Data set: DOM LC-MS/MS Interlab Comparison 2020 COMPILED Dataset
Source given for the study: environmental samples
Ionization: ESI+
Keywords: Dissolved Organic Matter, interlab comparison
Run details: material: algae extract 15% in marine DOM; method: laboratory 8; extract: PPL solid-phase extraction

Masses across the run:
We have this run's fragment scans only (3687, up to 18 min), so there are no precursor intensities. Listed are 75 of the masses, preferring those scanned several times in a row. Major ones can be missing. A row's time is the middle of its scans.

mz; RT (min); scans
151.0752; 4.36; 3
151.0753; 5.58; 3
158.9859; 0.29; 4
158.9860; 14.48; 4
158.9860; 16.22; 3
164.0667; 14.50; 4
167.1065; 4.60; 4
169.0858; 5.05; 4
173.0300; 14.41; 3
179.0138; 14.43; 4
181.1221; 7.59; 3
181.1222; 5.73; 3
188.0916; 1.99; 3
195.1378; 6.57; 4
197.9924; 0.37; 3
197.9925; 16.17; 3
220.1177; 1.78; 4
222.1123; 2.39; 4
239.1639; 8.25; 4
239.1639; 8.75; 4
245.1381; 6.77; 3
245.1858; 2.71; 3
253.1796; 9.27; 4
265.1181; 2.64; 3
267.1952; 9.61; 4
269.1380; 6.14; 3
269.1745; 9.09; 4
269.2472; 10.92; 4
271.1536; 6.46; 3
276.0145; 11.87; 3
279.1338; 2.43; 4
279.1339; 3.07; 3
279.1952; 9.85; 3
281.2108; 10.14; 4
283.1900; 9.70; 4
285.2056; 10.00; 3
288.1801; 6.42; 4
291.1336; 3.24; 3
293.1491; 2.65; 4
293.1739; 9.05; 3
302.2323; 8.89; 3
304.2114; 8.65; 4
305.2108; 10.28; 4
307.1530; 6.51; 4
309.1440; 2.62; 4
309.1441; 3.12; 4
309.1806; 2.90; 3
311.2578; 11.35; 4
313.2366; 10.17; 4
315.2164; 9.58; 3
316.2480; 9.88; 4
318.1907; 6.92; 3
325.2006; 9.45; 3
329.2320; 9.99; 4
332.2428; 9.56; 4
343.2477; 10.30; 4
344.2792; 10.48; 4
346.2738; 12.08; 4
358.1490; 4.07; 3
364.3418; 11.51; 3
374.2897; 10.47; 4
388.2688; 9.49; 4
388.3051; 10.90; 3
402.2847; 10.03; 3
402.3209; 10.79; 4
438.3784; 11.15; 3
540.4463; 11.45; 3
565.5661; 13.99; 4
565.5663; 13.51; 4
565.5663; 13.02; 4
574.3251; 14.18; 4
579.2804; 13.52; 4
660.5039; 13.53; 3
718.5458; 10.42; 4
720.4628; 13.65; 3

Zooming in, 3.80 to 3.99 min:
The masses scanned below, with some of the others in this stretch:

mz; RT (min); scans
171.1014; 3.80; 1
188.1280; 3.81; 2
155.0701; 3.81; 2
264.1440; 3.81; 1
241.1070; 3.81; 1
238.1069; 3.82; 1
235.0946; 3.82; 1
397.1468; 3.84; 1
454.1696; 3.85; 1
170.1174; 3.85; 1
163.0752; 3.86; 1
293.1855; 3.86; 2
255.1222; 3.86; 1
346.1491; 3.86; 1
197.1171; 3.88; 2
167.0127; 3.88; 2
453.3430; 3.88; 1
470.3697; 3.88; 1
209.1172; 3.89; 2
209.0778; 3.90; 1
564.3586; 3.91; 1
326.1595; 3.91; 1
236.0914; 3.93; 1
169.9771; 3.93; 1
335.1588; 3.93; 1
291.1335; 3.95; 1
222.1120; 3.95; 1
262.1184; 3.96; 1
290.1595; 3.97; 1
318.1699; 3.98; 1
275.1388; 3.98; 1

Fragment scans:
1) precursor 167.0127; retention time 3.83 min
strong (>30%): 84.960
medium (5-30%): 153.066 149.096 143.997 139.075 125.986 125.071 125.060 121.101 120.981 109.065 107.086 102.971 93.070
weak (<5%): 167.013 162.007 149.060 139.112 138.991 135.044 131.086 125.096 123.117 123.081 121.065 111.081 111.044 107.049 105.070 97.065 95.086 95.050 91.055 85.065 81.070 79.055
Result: Likely inorganic or metal-containing ion. Confidence 0.80.

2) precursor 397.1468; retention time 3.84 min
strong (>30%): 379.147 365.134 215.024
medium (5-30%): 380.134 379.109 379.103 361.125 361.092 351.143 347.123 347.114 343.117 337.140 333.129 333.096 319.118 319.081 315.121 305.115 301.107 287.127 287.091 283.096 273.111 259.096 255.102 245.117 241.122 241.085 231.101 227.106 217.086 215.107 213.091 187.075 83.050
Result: By mass alone: 83.050 C5H7O+. No confident formula. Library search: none.

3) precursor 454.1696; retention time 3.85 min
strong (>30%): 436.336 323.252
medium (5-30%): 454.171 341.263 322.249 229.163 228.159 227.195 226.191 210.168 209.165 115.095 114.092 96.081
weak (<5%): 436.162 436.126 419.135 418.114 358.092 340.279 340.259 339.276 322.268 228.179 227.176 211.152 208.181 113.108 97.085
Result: By mass alone: 114.092 C6H12NO+, 96.081 C6H10N+. No confident formula. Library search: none.

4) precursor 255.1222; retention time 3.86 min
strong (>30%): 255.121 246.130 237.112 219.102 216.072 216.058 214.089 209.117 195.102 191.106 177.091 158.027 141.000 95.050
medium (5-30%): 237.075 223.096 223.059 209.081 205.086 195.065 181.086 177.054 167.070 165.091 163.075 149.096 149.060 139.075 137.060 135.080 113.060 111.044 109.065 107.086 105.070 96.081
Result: Ion C13H19O5+, likely [M+H]+ of C13H18O5; structure open. Confidence 0.79.
Assigned peaks: m/z 95.050 C6H7O+ loss of C7H12O4; m/z 105.070 C8H9+ loss of C5H10O5; m/z 107.086 C8H11+ loss of C5H8O5; m/z 109.065 C7H9O+ loss of C6H10O4; m/z 111.044 C6H7O2+ loss of C7H12O3; m/z 113.060 C6H9O2+ loss of C7H10O3; m/z 135.080 C9H11O+ loss of C4H8O4; m/z 137.060 C8H9O2+ loss of C5H10O3; m/z 139.075 C8H11O2+ loss of C5H8O3; m/z 149.060 C9H9O2+ loss of C4H10O3; m/z 149.096 C10H13O+ loss of C3H6O4; m/z 163.075 C10H11O2+ loss of C3H8O3; m/z 165.091 C10H13O2+ loss of C3H6O3; m/z 167.070 C9H11O3+ loss of C4H8O2; m/z 177.054 C10H9O3+; m/z 177.091 C11H13O2+ loss of C2H6O3; m/z 181.086 C10H13O3+ loss of C3H6O2; m/z 191.106 C12H15O2+ loss of CH2O2 + H2O; m/z 195.065 C10H11O4+ loss of C3H8O; m/z 195.102 C11H15O3+ loss of C2H4O2; m/z 205.086 C12H13O3+; m/z 209.081 C11H13O4+ loss of C2H6O; m/z 209.117 C12H17O3+ loss of CH2O2; m/z 219.102 C13H15O3+ loss of 2 H2O; m/z 223.096 C12H15O4+ loss of CH4O; m/z 237.112 C13H17O4+ loss of H2O; m/z 255.121 C13H19O5+ precursor

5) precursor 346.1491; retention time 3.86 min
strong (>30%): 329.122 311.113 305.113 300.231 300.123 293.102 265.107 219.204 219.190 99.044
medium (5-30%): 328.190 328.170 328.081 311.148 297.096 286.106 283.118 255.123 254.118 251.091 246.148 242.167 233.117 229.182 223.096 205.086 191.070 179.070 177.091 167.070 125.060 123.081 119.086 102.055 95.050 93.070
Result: Ion C15H24NO8+, likely [M+NH4]+ of C15H20O8; structure open. Confidence 0.77.
Assigned peaks: m/z 93.070 C7H9+; m/z 95.050 C6H7O+; m/z 99.044 C5H7O2+; m/z 119.086 C9H11+; m/z 123.081 C8H11O+; m/z 125.060 C7H9O2+; m/z 167.070 C9H11O3+ loss of C6H13NO5; m/z 177.091 C11H13O2+ loss of C4H11NO6; m/z 179.070 C10H11O3+ loss of C5H13NO5; m/z 205.086 C12H13O3+; m/z 223.096 C12H15O4+ loss of C3H9NO4; m/z 233.117 C14H17O3+; m/z 251.091 C13H15O5+; m/z 255.123 C13H19O5+ loss of C2H5NO3; m/z 265.107 C14H17O5+; m/z 283.118 C14H19O6+ loss of CH5NO2; m/z 286.106 C13H18O7+•; m/z 293.102 C15H17O6+ loss of 2 H2O + NH3; m/z 311.113 C15H19O7+ loss of H2O + NH3

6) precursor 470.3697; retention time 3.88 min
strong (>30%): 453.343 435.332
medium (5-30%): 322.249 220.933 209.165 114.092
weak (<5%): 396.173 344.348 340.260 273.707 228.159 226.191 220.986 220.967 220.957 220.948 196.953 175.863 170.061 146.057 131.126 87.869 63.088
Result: [M+NH4]+ of C24H44N4O4; best candidate, uncertain: O=C1CCCCCNC(=O)CCCCCNC(=O)CCCCCNC(=O)CCCCCN1. Confidence 0.60.
Assigned peaks: m/z 114.092 C6H12NO+; m/z 209.165 C12H21N2O+; m/z 322.249 C18H32N3O2+ loss of C6H16N2O2; m/z 435.332 C24H43N4O3+ loss of H2O + NH3; m/z 453.343 C24H45N4O4+ loss of NH3
Chance of each structure for C24H44N4O4 [M+NH4]+: O=C1CCCCCNC(=O)CCCCCNC(=O)CCCCCNC(=O)CCCCCN1: 60%; other: 40%

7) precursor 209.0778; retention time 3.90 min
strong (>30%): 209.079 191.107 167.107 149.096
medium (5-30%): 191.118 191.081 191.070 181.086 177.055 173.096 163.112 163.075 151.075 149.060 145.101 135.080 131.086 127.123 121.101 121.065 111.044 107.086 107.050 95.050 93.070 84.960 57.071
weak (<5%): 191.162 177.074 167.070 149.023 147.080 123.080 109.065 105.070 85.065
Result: Ion formula probably C9H14NaO4+.

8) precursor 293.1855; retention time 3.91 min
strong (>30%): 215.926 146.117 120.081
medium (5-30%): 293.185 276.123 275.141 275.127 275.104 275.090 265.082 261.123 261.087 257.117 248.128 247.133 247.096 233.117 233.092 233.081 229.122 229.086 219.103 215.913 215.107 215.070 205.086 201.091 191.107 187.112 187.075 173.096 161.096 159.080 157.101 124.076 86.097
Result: Ion C16H25N2O3+, likely [M+H]+ of C16H24N2O3; structure open. Confidence 0.78.
Assigned peaks: m/z 86.097 C5H12N+; m/z 120.081 C8H10N+ loss of C8H15NO3; m/z 124.076 C7H10NO+ loss of C9H15NO2; m/z 146.117 C7H16NO2+ loss of C9H9NO; m/z 157.101 C12H13+ loss of C4H12N2O3; m/z 159.080 C11H11O+ loss of C5H14N2O2; m/z 161.096 C11H13O+ loss of C5H12N2O2; m/z 173.096 C12H13O+ loss of C4H12N2O2; m/z 187.112 C13H15O+ loss of C3H10N2O2; m/z 191.107 C12H15O2+ loss of C4H10N2O; m/z 201.091 C13H13O2+; m/z 205.086 C12H13O3+ loss of C4H12N2; m/z 215.107 C14H15O2+; m/z 219.103 C13H15O3+ loss of C3H10N2; m/z 229.122 C15H17O2+; m/z 233.117 C14H17O3+ loss of C2H8N2; m/z 247.133 C15H19O3+ loss of CH6N2; m/z 248.128 C14H18NO3+ loss of C2H7N; m/z 293.185 C16H25N2O3+ precursor
Chance of each structure for C16H24N2O3 [M+H]+: COC(=O)C(CC(C)C)NC(=O)C(N)Cc1ccccc1: 10%; other: 90%

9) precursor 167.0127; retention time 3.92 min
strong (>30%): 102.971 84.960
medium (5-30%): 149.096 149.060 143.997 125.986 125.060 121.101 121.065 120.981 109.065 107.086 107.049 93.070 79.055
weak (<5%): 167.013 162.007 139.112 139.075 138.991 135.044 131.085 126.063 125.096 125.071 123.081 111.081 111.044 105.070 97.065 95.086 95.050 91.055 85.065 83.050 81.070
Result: Likely inorganic or metal-containing ion. A better scan would help confirm this. Confidence 0.78.

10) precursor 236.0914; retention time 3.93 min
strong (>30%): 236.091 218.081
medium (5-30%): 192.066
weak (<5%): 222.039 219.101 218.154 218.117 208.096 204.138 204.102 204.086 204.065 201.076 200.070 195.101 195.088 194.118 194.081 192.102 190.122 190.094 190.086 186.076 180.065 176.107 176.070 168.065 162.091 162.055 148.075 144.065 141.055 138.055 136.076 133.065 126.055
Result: The ion is C12H14NO4+. Confidence 1.00.
Assigned peaks: m/z 126.055 C6H8NO2+ loss of C6H6O2; m/z 138.055 C7H8NO2+ loss of C5H6O2; m/z 168.065 C8H10NO3+ loss of C4H4O; m/z 176.070 C10H10NO2+ loss of C2H4O2; m/z 190.086 C11H12NO2+ loss of CH2O2; m/z 192.066 C10H10NO3+ loss of C2H4O; m/z 200.070 C12H10NO2+ loss of 2 H2O; m/z 204.065 C11H10NO3+ loss of CH4O; m/z 208.096 C11H14NO3+ loss of CO; m/z 218.081 C12H12NO3+ loss of H2O; m/z 236.091 C12H14NO4+ precursor

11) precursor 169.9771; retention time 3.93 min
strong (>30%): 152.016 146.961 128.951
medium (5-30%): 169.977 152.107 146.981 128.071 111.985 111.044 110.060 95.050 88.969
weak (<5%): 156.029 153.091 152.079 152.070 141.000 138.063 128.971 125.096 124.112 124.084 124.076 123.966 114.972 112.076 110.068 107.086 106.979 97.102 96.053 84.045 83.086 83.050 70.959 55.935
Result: Likely inorganic or metal-containing ion. Confidence 0.80.

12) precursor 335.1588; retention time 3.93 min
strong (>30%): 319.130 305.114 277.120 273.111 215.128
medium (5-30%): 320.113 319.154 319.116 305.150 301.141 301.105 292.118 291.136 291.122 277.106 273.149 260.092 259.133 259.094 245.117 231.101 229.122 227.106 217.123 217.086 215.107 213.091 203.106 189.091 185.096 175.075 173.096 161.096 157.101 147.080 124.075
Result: Reads as calcium adduct ion (CaC11H30NO6Na+). Confidence 0.62.

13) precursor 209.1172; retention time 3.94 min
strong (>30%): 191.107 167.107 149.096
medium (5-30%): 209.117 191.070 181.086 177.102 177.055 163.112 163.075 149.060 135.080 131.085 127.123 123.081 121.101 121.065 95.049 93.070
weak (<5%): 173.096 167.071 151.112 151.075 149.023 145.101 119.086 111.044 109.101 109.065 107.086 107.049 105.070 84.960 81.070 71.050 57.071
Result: The ion is C12H17O3+. Confidence 1.00.
Assigned peaks: m/z 93.070 C7H9+ loss of C5H8O3; m/z 95.049 C6H7O+ loss of C6H10O2; m/z 107.049 C7H7O+ loss of C5H10O2; m/z 107.086 C8H11+ loss of C4H6O3; m/z 119.086 C9H11+ loss of C3H6O3; m/z 121.065 C8H9O+ loss of C4H8O2; m/z 121.101 C9H13+ loss of C3H4O3; m/z 123.081 C8H11O+ loss of C4H6O2; m/z 131.085 C10H11+ loss of C2H6O3; m/z 135.080 C9H11O+ loss of C3H6O2; m/z 145.101 C11H13+ loss of CH2O2 + H2O; m/z 149.060 C9H9O2+ loss of C3H8O; m/z 149.096 C10H13O+ loss of C2H4O2; m/z 163.075 C10H11O2+ loss of C2H6O; m/z 163.112 C11H15O+ loss of CH2O2; m/z 167.107 C10H15O2+ loss of C2H2O; m/z 181.086 C10H13O3+ loss of C2H4; m/z 191.107 C12H15O2+ loss of H2O; m/z 209.117 C12H17O3+ precursor

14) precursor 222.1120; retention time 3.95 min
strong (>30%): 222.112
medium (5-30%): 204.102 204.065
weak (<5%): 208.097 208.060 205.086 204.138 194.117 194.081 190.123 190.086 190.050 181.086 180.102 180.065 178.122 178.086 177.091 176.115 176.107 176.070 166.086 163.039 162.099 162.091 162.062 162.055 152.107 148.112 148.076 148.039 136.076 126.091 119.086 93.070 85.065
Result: Ion C12H16NO3+, likely [M+H]+ of C12H15NO3; structure open. Confidence 0.81.
Assigned peaks: m/z 85.065 C5H9O+ loss of C7H7NO2; m/z 93.070 C7H9+ loss of C5H7NO3; m/z 119.086 C9H11+ loss of C3H5NO3; m/z 126.091 C7H12NO+ loss of C5H4O2; m/z 136.076 C8H10NO+ loss of C4H6O2; m/z 148.039 C8H6NO2+ loss of C4H10O; m/z 148.076 C9H10NO+ loss of C3H6O2; m/z 148.112 C10H14N+ loss of C2H2O3; m/z 152.107 C9H14NO+ loss of C3H2O2; m/z 162.055 C9H8NO2+ loss of C3H8O; m/z 162.091 C10H12NO+ loss of C2H4O2; m/z 163.039 C9H7O3+ loss of C3H9N; m/z 166.086 C9H12NO2+ loss of C3H4O; m/z 176.070 C10H10NO2+ loss of C2H6O; m/z 176.107 C11H14NO+ loss of CH2O2; m/z 177.091 C11H13O2+ loss of CH3NO; m/z 178.086 C10H12NO2+ loss of C2H4O; m/z 178.122 C11H16NO+ loss of CO2; m/z 180.065 C9H10NO3+ loss of C3H6; m/z 180.102 C10H14NO2+ loss of C2H2O; m/z 181.086 C10H13O3+ loss of C2H3N; m/z 190.086 C11H12NO2+ loss of CH4O; m/z 194.081 C10H12NO3+ loss of C2H4; m/z 194.117 C11H16NO2+ loss of CO; m/z 204.102 C12H14NO2+ loss of H2O; m/z 205.086 C12H13O3+ loss of NH3; m/z 208.097 C11H14NO3+ loss of CH2; m/z 222.112 C12H16NO3+ precursor

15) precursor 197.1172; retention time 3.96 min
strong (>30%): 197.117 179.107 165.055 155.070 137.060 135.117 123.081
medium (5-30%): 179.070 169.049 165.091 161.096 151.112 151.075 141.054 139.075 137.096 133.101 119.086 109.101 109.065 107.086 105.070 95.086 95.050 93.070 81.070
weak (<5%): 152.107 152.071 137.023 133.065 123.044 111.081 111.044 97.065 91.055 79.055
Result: Ion C11H17O3+, likely [M+H]+ of C11H16O3; structure open. Confidence 0.73.
Assigned peaks: m/z 79.055 C6H7+ loss of C5H10O3; m/z 81.070 C6H9+ loss of C5H8O3; m/z 91.055 C7H7+ loss of C4H10O3; m/z 93.070 C7H9+ loss of C4H8O3; m/z 95.050 C6H7O+ loss of C5H10O2; m/z 95.086 C7H11+ loss of C4H6O3; m/z 97.065 C6H9O+ loss of C5H8O2; m/z 105.070 C8H9+ loss of C3H8O3; m/z 107.086 C8H11+ loss of C3H6O3; m/z 109.065 C7H9O+ loss of C4H8O2; m/z 109.101 C8H13+ loss of C3H4O3; m/z 111.044 C6H7O2+ loss of C5H10O; m/z 119.086 C9H11+ loss of C2H6O3; m/z 123.044 C7H7O2+ loss of C4H10O; m/z 123.081 C8H11O+ loss of C3H6O2; m/z 133.101 C10H13+ loss of CH2O2 + H2O; m/z 135.117 C10H15+ loss of CH2O3; m/z 137.060 C8H9O2+ loss of C3H8O; m/z 137.096 C9H13O+ loss of C2H4O2; m/z 139.075 C8H11O2+ loss of C3H6O; m/z 141.054 C7H9O3+ loss of C4H8; m/z 151.075 C9H11O2+ loss of C2H6O; m/z 151.112 C10H15O+ loss of CH2O2; m/z 155.070 C8H11O3+ loss of C3H6; m/z 161.096 C11H13O+ loss of 2 H2O; m/z 165.091 C10H13O2+ loss of CH4O; m/z 179.107 C11H15O2+ loss of H2O; m/z 197.117 C11H17O3+ precursor

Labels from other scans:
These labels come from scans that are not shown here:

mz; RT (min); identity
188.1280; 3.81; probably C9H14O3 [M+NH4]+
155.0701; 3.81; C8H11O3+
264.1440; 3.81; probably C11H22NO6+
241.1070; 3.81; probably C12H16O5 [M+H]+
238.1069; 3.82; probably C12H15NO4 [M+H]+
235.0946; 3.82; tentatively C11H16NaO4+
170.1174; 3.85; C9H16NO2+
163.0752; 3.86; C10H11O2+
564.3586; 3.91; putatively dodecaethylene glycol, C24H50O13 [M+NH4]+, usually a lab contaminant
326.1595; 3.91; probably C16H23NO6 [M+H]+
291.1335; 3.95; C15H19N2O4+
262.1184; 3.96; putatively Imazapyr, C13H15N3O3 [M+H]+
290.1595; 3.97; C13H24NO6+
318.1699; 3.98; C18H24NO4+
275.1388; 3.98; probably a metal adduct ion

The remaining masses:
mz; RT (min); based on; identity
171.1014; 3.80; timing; probably [M+H]+ of the molecule that gives 188.1280 (C9H14O3)
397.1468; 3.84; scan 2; not assigned
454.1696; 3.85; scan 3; not assigned
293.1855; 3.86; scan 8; probably C16H24N2O3 [M+H]+
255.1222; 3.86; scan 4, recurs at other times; probably C13H18O5 [M+H]+ (perhaps background, or a peak's tail)
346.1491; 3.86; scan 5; probably C15H20O8 [M+NH4]+
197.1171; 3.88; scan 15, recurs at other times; probably C11H16O3 [M+H]+ (perhaps background, or a peak's tail)
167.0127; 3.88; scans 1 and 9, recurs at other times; probably an inorganic or metal-containing ion (perhaps background, or a peak's tail)
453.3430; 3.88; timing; probably [M+H]+ of the molecule that gives 470.3697 (tentatively O=C1CCCCCNC(=O)CCCCCNC(=O)CCCCCNC(=O)CCCCCN1), usually a lab contaminant
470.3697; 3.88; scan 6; tentatively O=C1CCCCCNC(=O)CCCCCNC(=O)CCCCCNC(=O)CCCCCN1, C24H44N4O4 [M+NH4]+, usually a lab contaminant
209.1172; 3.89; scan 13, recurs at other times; C12H17O3+ (perhaps background, or a peak's tail)
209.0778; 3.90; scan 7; tentatively C9H14NaO4+
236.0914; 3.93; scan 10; C12H14NO4+
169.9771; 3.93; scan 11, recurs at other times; probably an inorganic or metal-containing ion (perhaps background, or a peak's tail)
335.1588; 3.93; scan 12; probably a calcium adduct ion
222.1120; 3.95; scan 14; probably C12H15NO3 [M+H]+

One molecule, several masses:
- At 3.81 min, 2 masses probably come from one molecule, C9H14O3: 188.1280 [M+NH4]+ and 171.1014 [M+H]+.
- At 3.88 min, 2 masses probably come from one molecule, tentatively O=C1CCCCCNC(=O)CCCCCNC(=O)CCCCCNC(=O)CCCCCN1 (C24H44N4O4), usually a lab contaminant: 470.3697 [M+NH4]+ and 453.3430 [M+H]+.